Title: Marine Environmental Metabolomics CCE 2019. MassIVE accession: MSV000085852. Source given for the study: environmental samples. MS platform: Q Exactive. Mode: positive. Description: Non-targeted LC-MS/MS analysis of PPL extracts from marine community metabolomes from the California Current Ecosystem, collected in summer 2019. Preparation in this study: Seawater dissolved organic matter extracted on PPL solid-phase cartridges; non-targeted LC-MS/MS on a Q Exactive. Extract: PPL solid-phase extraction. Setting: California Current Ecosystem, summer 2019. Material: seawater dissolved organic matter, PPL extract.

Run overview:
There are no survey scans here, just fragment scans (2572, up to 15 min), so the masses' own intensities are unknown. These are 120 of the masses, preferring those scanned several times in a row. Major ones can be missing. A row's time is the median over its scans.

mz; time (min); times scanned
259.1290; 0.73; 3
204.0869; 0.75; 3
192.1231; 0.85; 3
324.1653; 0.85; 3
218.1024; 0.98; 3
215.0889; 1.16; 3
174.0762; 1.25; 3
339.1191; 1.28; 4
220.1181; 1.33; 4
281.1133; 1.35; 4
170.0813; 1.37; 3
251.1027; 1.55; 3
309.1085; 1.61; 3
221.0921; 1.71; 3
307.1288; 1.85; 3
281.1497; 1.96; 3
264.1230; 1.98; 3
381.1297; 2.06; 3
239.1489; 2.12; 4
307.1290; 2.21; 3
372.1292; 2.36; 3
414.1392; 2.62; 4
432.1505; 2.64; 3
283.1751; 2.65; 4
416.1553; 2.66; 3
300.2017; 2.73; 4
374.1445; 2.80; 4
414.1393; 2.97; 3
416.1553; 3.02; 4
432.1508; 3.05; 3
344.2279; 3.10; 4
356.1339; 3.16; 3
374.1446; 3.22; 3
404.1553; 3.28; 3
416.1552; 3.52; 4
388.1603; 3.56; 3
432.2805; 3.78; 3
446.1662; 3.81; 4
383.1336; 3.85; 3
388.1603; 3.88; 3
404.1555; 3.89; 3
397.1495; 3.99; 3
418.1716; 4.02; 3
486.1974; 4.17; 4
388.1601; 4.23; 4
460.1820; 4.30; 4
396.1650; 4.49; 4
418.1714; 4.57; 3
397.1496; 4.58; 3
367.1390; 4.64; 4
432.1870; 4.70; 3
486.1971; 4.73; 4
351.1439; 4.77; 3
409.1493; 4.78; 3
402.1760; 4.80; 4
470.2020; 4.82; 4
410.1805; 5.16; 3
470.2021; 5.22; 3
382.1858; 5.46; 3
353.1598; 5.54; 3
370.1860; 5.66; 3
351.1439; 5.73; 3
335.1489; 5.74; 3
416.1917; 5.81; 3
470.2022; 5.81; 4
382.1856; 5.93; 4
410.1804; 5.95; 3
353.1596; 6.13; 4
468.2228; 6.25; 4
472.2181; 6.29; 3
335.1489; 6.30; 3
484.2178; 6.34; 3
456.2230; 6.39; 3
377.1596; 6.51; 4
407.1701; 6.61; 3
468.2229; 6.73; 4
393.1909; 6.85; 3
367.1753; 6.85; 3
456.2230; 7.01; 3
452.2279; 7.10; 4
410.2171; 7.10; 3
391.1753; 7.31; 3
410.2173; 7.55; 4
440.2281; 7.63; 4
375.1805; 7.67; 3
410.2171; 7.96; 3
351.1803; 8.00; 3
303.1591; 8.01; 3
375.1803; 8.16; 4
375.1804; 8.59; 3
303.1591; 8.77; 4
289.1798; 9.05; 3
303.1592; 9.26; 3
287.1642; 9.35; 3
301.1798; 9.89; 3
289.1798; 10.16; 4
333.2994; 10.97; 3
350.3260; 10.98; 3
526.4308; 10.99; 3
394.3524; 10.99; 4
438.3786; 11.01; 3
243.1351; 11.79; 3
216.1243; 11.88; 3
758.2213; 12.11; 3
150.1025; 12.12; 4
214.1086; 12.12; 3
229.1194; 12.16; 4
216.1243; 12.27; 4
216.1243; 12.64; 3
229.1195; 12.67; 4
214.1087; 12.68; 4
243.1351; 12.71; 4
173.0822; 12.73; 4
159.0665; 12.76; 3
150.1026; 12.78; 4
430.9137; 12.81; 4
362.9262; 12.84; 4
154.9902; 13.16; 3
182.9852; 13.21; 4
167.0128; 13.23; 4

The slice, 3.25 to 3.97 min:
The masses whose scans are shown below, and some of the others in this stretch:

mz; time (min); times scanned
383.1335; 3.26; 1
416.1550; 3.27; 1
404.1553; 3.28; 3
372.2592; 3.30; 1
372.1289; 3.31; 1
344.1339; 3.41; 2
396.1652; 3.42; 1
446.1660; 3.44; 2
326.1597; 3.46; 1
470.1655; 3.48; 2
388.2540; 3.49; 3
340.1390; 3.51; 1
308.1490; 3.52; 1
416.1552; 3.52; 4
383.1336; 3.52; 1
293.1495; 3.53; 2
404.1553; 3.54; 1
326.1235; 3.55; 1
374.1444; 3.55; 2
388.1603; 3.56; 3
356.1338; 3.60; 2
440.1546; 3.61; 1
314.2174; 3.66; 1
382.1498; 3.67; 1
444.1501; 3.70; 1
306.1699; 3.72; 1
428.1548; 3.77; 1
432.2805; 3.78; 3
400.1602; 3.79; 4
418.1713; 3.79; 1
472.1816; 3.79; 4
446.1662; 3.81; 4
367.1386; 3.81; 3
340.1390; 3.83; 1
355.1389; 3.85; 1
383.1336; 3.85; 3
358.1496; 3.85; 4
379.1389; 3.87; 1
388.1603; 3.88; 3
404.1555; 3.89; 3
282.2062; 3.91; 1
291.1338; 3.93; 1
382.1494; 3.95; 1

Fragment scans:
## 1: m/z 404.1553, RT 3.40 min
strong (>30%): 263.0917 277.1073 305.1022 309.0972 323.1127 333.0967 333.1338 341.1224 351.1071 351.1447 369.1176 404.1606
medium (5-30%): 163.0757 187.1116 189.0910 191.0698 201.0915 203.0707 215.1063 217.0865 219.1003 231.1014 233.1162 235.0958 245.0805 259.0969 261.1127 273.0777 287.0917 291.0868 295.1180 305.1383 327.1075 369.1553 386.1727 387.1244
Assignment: Ion C17H26NO10+, likely [M+NH4]+ of C17H22O10; structure open. Confidence 0.92.
Peaks: m/z 163.0757 C10H11O2+ | m/z 187.1116 C13H15O+ | m/z 189.0910 C12H13O2+ | m/z 201.0915 C13H13O2+ | m/z 203.0707 C12H11O3+ | m/z 217.0865 C13H13O3+ | m/z 231.1014 C14H15O3+ | m/z 259.0969 C15H15O4+ | m/z 261.1127 C15H17O4+ | m/z 263.0917 C14H15O5+ | m/z 273.0777 C15H13O5+ | m/z 277.1073 C15H17O5+ | m/z 287.0917 C16H15O5+ | m/z 291.0868 C15H15O6+ | m/z 295.1180 C15H19O6+ (loss of C2H7NO4) | m/z 305.1022 C16H17O6+ | m/z 309.0972 C15H17O7+ | m/z 323.1127 C16H19O7+ | m/z 327.1075 C15H19O8+ (loss of C2H7NO2) | m/z 404.1606 C17H26NO10+ precursor

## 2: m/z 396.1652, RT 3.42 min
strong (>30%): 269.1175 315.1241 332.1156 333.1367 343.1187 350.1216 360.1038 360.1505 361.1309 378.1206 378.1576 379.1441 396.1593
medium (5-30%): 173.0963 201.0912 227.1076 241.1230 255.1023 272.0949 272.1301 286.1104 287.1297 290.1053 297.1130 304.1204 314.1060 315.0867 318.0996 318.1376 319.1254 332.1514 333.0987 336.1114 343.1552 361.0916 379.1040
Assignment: Neutral losses: CH2O2 + H2O to 332.1514.

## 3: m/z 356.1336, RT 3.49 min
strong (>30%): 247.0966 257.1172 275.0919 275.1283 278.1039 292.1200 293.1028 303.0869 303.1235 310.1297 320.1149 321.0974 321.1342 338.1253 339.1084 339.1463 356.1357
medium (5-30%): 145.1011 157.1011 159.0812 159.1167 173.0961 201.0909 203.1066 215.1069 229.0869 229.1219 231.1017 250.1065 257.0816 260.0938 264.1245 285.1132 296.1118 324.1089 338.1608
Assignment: Ion formula C16H22NO8+; adduct and structure open. Confidence 0.94.
Peaks: m/z 159.0812 C11H11O+ (loss of C5H11NO7) | m/z 159.1167 C12H15+ (loss of C4H7NO8) | m/z 201.0909 C13H13O2+ (loss of C3H9NO6) | m/z 203.1066 C13H15O2+ (loss of C3H7NO6) | m/z 215.1069 C14H15O2+ (loss of C2H7NO6) | m/z 229.0869 C14H13O3+ | m/z 231.1017 C14H15O3+ (loss of C2H7NO5) | m/z 247.0966 C14H15O4+ (loss of C2H7NO4) | m/z 257.0816 C15H13O4+ | m/z 264.1245 C14H18NO4+ (loss of C2H4O4) | m/z 275.0919 C15H15O5+ | m/z 278.1039 C14H16NO5+ (loss of C2H6O3) | m/z 292.1200 C15H18NO5+ (loss of CH2O2 + H2O) | m/z 293.1028 C15H17O6+ (loss of CH5NO2) | m/z 303.0869 C16H15O6+ (loss of 2 H2O + NH3) | m/z 310.1297 C15H20NO6+ (loss of CH2O2) | m/z 320.1149 C16H18NO6+ (loss of 2 H2O) | m/z 321.0974 C16H17O7+ (loss of H2O + NH3) | m/z 324.1089 C15H18NO7+ (loss of CH4O) | m/z 338.1253 C16H20NO7+ (loss of H2O) | m/z 339.1084 C16H19O8+ (loss of NH3) | m/z 356.1357 C16H22NO8+ precursor

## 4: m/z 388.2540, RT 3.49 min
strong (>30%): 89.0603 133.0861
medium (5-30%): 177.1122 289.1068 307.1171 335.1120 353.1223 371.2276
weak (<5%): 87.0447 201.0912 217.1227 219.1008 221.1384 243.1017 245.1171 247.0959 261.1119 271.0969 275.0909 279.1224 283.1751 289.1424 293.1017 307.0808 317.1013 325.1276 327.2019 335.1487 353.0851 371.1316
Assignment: [M+NH4]+ of C16H34O9, probably Octaethylene glycol, OCCOCCOCCOCCOCCOCCOCCOCCO. Confidence 0.88.
Peaks: m/z 87.0447 C4H7O2+ | m/z 89.0603 C4H9O2+ from *CCOCCO | m/z 133.0861 C6H13O3+ from *CCOCCOCCO | m/z 177.1122 C8H17O4+ from *CCOCCOCCOCCO | m/z 371.2276 C16H35O9+ (loss of NH3)
Structure candidates for C16H34O9 [M+NH4]+, most likely first: Octaethylene glycol, OCCOCCOCCOCCOCCOCCOCCOCCO 88% | not listed 12%

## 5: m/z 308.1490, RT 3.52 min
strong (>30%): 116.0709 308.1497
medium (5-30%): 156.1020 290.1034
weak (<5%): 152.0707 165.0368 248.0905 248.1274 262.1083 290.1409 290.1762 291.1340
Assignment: Ion C16H22NO5+, likely [M+H]+ of C16H21NO5; structure open. Confidence 0.89. Likely class: Carboxylic acids and derivatives.
Peaks: m/z 116.0709 C5H10NO2+ (loss of C11H12O3) | m/z 156.1020 C8H14NO2+ (loss of C8H8O3) | m/z 308.1497 C16H22NO5+ precursor

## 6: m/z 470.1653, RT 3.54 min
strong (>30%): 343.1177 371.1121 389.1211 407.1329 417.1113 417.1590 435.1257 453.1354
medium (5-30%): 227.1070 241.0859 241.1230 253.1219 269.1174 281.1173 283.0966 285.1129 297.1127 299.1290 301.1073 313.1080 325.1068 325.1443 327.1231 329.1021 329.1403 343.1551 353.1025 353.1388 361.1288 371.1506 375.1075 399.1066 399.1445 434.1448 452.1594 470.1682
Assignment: Best ion formula, uncertain: C21H28NO11+.

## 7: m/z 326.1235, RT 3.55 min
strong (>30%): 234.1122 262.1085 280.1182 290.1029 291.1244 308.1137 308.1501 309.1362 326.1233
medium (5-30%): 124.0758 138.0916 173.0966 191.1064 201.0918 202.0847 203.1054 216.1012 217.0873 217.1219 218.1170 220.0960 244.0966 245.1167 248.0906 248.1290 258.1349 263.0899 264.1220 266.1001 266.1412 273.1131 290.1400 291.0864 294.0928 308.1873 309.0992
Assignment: Ion C15H20NO7+, likely [M+H]+ of C15H19NO7; structure open.

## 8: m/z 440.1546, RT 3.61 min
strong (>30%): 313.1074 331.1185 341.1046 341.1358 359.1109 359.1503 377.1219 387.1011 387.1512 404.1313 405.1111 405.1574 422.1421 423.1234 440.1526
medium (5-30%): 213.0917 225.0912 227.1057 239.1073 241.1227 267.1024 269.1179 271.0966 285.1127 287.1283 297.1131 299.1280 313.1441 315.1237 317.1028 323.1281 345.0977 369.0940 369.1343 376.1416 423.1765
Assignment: Not annotated.

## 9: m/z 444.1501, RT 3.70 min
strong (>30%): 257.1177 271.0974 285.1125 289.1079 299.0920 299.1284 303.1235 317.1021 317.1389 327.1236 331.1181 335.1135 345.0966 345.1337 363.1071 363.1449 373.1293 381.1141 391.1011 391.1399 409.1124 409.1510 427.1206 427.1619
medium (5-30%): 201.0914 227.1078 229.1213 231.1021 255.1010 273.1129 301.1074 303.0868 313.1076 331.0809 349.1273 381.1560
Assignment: Ion formula C19H26NO11+; adduct and structure open.

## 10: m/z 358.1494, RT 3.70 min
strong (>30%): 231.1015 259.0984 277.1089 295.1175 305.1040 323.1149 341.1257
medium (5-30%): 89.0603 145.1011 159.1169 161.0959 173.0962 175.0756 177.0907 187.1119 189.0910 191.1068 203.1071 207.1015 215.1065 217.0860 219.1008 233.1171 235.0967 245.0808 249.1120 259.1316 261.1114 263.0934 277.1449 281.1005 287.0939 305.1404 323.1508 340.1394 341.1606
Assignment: Ion C16H24NO8+, likely [M+NH4]+ of C16H20O8; structure open. Confidence 0.96.
Peaks: m/z 89.0603 C4H9O2+ | m/z 159.1169 C12H15+ (loss of C4H9NO8) | m/z 161.0959 C11H13O+ (loss of C5H11NO7) | m/z 175.0756 C11H11O2+ (loss of C5H13NO6) | m/z 177.0907 C11H13O2+ (loss of C5H11NO6) | m/z 187.1119 C13H15O+ (loss of C3H9NO7) | m/z 189.0910 C12H13O2+ (loss of C4H11NO6) | m/z 191.1068 C12H15O2+ (loss of C4H9NO6) | m/z 203.1071 C13H15O2+ (loss of C3H9NO6) | m/z 207.1015 C12H15O3+ (loss of C4H9NO5) | m/z 215.1065 C14H15O2+ | m/z 217.0860 C13H13O3+ | m/z 231.1015 C14H15O3+ | m/z 233.1171 C14H17O3+ (loss of C2H7NO5) | m/z 235.0967 C13H15O4+ (loss of C3H9NO4) | m/z 245.0808 C14H13O4+ | m/z 249.1120 C14H17O4+ (loss of C2H7NO4) | m/z 277.1089 C15H17O5+ | m/z 305.1040 C16H17O6+ (loss of 2 H2O + NH3) | m/z 340.1394 C16H22NO7+ (loss of H2O)

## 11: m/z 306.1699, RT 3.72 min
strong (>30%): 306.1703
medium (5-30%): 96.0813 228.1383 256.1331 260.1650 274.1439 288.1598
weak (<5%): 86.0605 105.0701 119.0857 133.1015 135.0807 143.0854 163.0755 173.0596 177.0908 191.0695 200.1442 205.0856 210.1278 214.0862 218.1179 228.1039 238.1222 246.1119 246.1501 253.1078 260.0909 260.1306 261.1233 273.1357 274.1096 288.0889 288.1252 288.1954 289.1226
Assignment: Ion C17H24NO4+, likely [M+H]+ of C17H23NO4; structure open. Confidence 0.89.
Peaks: m/z 86.0605 C4H8NO+ | m/z 96.0813 C6H10N+ | m/z 105.0701 C8H9+ | m/z 119.0857 C9H11+ (loss of C8H13NO4) | m/z 133.1015 C10H13+ (loss of C7H11NO4) | m/z 135.0807 C9H11O+ (loss of C8H13NO3) | m/z 143.0854 C11H11+ (loss of C6H13NO4) | m/z 163.0755 C10H11O2+ (loss of C7H13NO2) | m/z 173.0596 C11H9O2+ (loss of C6H15NO2) | m/z 177.0908 C11H13O2+ (loss of C6H11NO2) | m/z 200.1442 C14H18N+ (loss of C3H6O4) | m/z 210.1278 C15H16N+ | m/z 218.1179 C13H16NO2+ (loss of C4H8O2) | m/z 228.1383 C15H18NO+ (loss of C2H6O3) | m/z 246.1501 C15H20NO2+ (loss of C2H4O2) | m/z 260.1650 C16H22NO2+ (loss of CH2O2) | m/z 274.1439 C16H20NO3+ (loss of CH4O) | m/z 288.1598 C17H22NO3+ (loss of H2O) | m/z 306.1703 C17H24NO4+ precursor

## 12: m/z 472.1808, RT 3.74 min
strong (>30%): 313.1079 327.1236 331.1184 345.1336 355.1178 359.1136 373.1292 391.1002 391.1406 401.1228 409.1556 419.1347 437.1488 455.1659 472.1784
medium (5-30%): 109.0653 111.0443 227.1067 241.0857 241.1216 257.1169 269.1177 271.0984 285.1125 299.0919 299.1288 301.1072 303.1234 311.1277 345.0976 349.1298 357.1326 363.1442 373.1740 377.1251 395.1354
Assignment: Ion formula C21H30NO11+; adduct and structure open. Confidence 1.00.
Peaks: m/z 109.0653 C7H9O+ | m/z 111.0443 C6H7O2+ | m/z 227.1067 C15H15O2+ | m/z 299.1288 C18H19O4+ | m/z 303.1234 C17H19O5+ (loss of C4H11NO6) | m/z 311.1277 C19H19O4+ | m/z 313.1079 C18H17O5+ | m/z 327.1236 C19H19O5+ | m/z 331.1184 C18H19O6+ | m/z 345.0976 C18H17O7+ | m/z 345.1336 C19H21O6+ | m/z 349.1298 C18H21O7+ (loss of C3H9NO4) | m/z 355.1178 C20H19O6+ | m/z 359.1136 C19H19O7+ | m/z 363.1442 C19H23O7+ (loss of C2H7NO4) | m/z 373.1292 C20H21O7+ | m/z 373.1740 C17H27NO8+• | m/z 377.1251 C19H21O8+ | m/z 391.1406 C20H23O8+ | m/z 395.1354 C19H23O9+ (loss of C2H7NO2) | m/z 419.1347 C21H23O9+ (loss of 2 H2O + NH3) | m/z 472.1784 C21H30NO11+ precursor

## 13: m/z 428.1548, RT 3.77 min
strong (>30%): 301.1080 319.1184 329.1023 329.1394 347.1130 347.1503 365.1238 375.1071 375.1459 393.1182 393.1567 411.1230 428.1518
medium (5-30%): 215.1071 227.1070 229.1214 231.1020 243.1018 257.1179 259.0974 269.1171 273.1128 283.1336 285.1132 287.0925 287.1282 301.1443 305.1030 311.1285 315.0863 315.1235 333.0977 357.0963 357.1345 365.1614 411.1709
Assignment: Ion C19H26NO10+, likely [M+NH4]+ of C19H22O10; structure open. Confidence 0.89.
Peaks: m/z 215.1071 C14H15O2+ | m/z 227.1070 C15H15O2+ | m/z 231.1020 C14H15O3+ (loss of C5H11NO7) | m/z 243.1018 C15H15O3+ (loss of C4H11NO7) | m/z 257.1179 C16H17O3+ (loss of C3H9NO7) | m/z 259.0974 C15H15O4+ (loss of C4H11NO6) | m/z 273.1128 C16H17O4+ (loss of C3H9NO6) | m/z 283.1336 C18H19O3+ | m/z 285.1132 C17H17O4+ | m/z 287.0925 C16H15O5+ | m/z 287.1282 C17H19O4+ (loss of C2H7NO6) | m/z 301.1080 C17H17O5+ | m/z 301.1443 C18H21O4+ (loss of CH5NO6) | m/z 305.1030 C16H17O6+ (loss of C3H9NO4) | m/z 315.0863 C17H15O6+ | m/z 315.1235 C18H19O5+ | m/z 319.1184 C17H19O6+ (loss of C2H7NO4) | m/z 329.1023 C18H17O6+ | m/z 333.0977 C17H17O7+ | m/z 347.1130 C18H19O7+ | m/z 365.1238 C18H21O8+ (loss of CH5NO2) | m/z 393.1182 C19H21O9+ (loss of H2O + NH3) | m/z 428.1518 C19H26NO10+ precursor

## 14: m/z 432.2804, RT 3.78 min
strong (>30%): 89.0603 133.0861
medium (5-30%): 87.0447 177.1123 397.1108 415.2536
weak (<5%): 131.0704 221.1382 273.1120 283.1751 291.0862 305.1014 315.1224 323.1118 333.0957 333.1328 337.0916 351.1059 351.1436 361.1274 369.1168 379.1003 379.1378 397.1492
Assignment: Likely Nonaethylene glycol, OCCOCCOCCOCCOCCOCCOCCOCCOCCO or a close isomer (C18H38O10, [M+NH4]+). Confidence 0.85.
Peaks: m/z 87.0447 C4H7O2+ | m/z 89.0603 C4H9O2+ | m/z 133.0861 C6H13O3+ | m/z 177.1123 C8H17O4+
Structure candidates for C18H38O10 [M+NH4]+, most likely first: Nonaethylene glycol, OCCOCCOCCOCCOCCOCCOCCOCCOCCO 47% | not listed 53%

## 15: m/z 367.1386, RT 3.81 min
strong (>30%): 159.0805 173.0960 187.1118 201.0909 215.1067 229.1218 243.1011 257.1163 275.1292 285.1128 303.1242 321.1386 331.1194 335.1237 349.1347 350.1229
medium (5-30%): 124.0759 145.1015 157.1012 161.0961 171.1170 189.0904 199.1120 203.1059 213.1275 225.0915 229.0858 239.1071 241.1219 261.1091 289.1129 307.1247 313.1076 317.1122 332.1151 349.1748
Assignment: Neutral losses: 2 H2O to 331.1194, 3 H2O to 313.1076, CH2O2 + H2O to 303.1242. Low-mass fragments fit 171.1170 C13H15+, 124.0759 C7H10NO+.

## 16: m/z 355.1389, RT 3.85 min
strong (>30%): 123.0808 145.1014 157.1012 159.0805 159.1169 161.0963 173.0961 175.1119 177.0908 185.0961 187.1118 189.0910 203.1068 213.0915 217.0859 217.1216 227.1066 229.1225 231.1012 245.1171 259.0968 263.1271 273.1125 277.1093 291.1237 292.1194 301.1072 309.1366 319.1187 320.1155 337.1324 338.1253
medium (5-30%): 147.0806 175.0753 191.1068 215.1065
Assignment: Ion C17H23O8+, likely [M+H]+ of C17H22O8; structure open. Confidence 0.91.
Peaks: m/z 123.0808 C8H11O+ | m/z 147.0806 C10H11O+ | m/z 159.0805 C11H11O+ (loss of C6H12O7) | m/z 159.1169 C12H15+ (loss of C5H8O8) | m/z 161.0963 C11H13O+ (loss of C6H10O7) | m/z 175.0753 C11H11O2+ (loss of C6H12O6) | m/z 175.1119 C12H15O+ (loss of C5H8O7) | m/z 177.0908 C11H13O2+ (loss of C6H10O6) | m/z 185.0961 C13H13O+ (loss of C4H10O7) | m/z 187.1118 C13H15O+ (loss of C4H8O7) | m/z 189.0910 C12H13O2+ (loss of C5H10O6) | m/z 191.1068 C12H15O2+ (loss of C5H8O6) | m/z 203.1068 C13H15O2+ (loss of C4H8O6) | m/z 213.0915 C14H13O2+ | m/z 215.1065 C14H15O2+ (loss of C3H8O6) | m/z 217.0859 C13H13O3+ (loss of C4H10O5) | m/z 227.1066 C15H15O2+ | m/z 229.1225 C15H17O2+ (loss of C2H6O6) | m/z 259.0968 C15H15O4+ | m/z 273.1125 C16H17O4+ | m/z 291.1237 C16H19O5+ (loss of CH2O2 + H2O) | m/z 301.1072 C17H17O5+ (loss of 3 H2O) | m/z 319.1187 C17H19O6+ (loss of 2 H2O)

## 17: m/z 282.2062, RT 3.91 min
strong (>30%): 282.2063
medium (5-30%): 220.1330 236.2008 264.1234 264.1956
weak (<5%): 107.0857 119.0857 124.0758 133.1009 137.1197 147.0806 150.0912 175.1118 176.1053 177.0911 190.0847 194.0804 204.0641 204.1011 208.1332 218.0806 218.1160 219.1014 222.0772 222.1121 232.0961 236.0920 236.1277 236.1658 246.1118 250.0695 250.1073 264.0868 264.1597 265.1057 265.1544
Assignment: Best ion formula, uncertain: C16H28NO3+.

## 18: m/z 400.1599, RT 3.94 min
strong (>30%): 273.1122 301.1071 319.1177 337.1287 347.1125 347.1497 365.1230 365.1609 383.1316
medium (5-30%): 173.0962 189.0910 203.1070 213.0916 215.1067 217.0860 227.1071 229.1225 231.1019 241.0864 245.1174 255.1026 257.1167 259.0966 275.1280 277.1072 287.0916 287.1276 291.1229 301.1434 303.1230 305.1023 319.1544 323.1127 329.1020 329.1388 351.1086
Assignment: Ion C18H26NO9+, likely [M+NH4]+ of C18H22O9; structure open. Confidence 0.99.
Peaks: m/z 189.0910 C12H13O2+ | m/z 203.1070 C13H15O2+ (loss of C5H11NO7) | m/z 213.0916 C14H13O2+ | m/z 215.1067 C14H15O2+ (loss of C4H11NO7) | m/z 217.0860 C13H13O3+ (loss of C5H13NO6) | m/z 227.1071 C15H15O2+ | m/z 229.1225 C15H17O2+ (loss of C3H9NO7) | m/z 231.1019 C14H15O3+ (loss of C4H11NO6) | m/z 241.0864 C15H13O3+ | m/z 245.1174 C15H17O3+ (loss of C3H9NO6) | m/z 255.1026 C16H15O3+ | m/z 259.0966 C15H15O4+ | m/z 273.1122 C16H17O4+ | m/z 275.1280 C16H19O4+ (loss of C2H7NO5) | m/z 277.1072 C15H17O5+ (loss of C3H9NO4) | m/z 287.0916 C16H15O5+ | m/z 291.1229 C16H19O5+ (loss of C2H7NO4) | m/z 301.1071 C17H17O5+ | m/z 303.1230 C17H19O5+ | m/z 305.1023 C16H17O6+ | m/z 319.1177 C17H19O6+ | m/z 323.1127 C16H19O7+ (loss of C2H7NO2) | m/z 329.1020 C18H17O6+ | m/z 337.1287 C17H21O7+ (loss of CH5NO2) | m/z 347.1125 C18H19O7+ (loss of 2 H2O + NH3) | m/z 351.1086 C17H19O8+

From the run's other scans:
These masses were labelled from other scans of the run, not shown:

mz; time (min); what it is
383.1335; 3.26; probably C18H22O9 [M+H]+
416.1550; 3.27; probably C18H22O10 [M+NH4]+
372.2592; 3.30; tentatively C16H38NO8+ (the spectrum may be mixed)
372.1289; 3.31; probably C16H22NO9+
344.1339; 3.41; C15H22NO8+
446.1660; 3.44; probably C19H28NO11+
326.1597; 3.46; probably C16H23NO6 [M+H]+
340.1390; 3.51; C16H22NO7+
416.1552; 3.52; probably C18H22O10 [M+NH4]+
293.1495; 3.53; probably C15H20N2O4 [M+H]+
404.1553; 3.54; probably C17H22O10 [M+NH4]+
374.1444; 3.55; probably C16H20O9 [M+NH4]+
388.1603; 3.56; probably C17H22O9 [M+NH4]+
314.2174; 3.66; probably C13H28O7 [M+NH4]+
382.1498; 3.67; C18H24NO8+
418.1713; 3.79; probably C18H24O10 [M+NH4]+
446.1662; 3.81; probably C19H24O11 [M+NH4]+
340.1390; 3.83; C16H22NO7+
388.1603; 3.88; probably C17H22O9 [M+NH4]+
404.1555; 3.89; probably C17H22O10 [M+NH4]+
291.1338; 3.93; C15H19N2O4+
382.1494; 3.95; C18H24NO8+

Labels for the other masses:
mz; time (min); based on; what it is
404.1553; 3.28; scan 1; probably C17H22O10 [M+NH4]+
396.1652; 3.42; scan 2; unlabelled
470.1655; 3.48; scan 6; tentatively C21H28NO11+
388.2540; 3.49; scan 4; likely Octaethylene glycol, C16H34O9 [M+NH4]+, usually a lab contaminant
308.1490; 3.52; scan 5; probably C16H21NO5 [M+H]+
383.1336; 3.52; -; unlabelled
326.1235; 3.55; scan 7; probably C15H19NO7 [M+H]+
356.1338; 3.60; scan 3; C16H22NO8+
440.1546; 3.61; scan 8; unlabelled
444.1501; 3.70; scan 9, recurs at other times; probably C19H26NO11+ (perhaps background, or a peak's tail)
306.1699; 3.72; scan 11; probably C17H23NO4 [M+H]+
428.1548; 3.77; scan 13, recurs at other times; probably C19H22O10 [M+NH4]+ (perhaps background, or a peak's tail)
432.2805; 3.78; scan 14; likely Nonaethylene glycol or an isomer, C18H38O10 [M+NH4]+, usually a lab contaminant
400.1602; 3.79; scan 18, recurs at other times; probably C18H22O9 [M+NH4]+ (perhaps background, or a peak's tail)
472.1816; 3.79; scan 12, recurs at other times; C21H30NO11+ (perhaps background, or a peak's tail)
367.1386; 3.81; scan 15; unlabelled
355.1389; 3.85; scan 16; probably C17H22O8 [M+H]+
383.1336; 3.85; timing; probably [M+H-H2O]+ of the molecule that gives 418.1713 (C18H24O10)
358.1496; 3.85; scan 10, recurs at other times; probably C16H20O8 [M+NH4]+ (perhaps background, or a peak's tail)
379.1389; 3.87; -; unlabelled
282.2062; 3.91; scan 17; tentatively C16H28NO3+

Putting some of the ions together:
- At 3.79 min, 2 masses probably come from one molecule, C18H24O10: 418.1713 [M+NH4]+ and 383.1336 [M+H-H2O]+.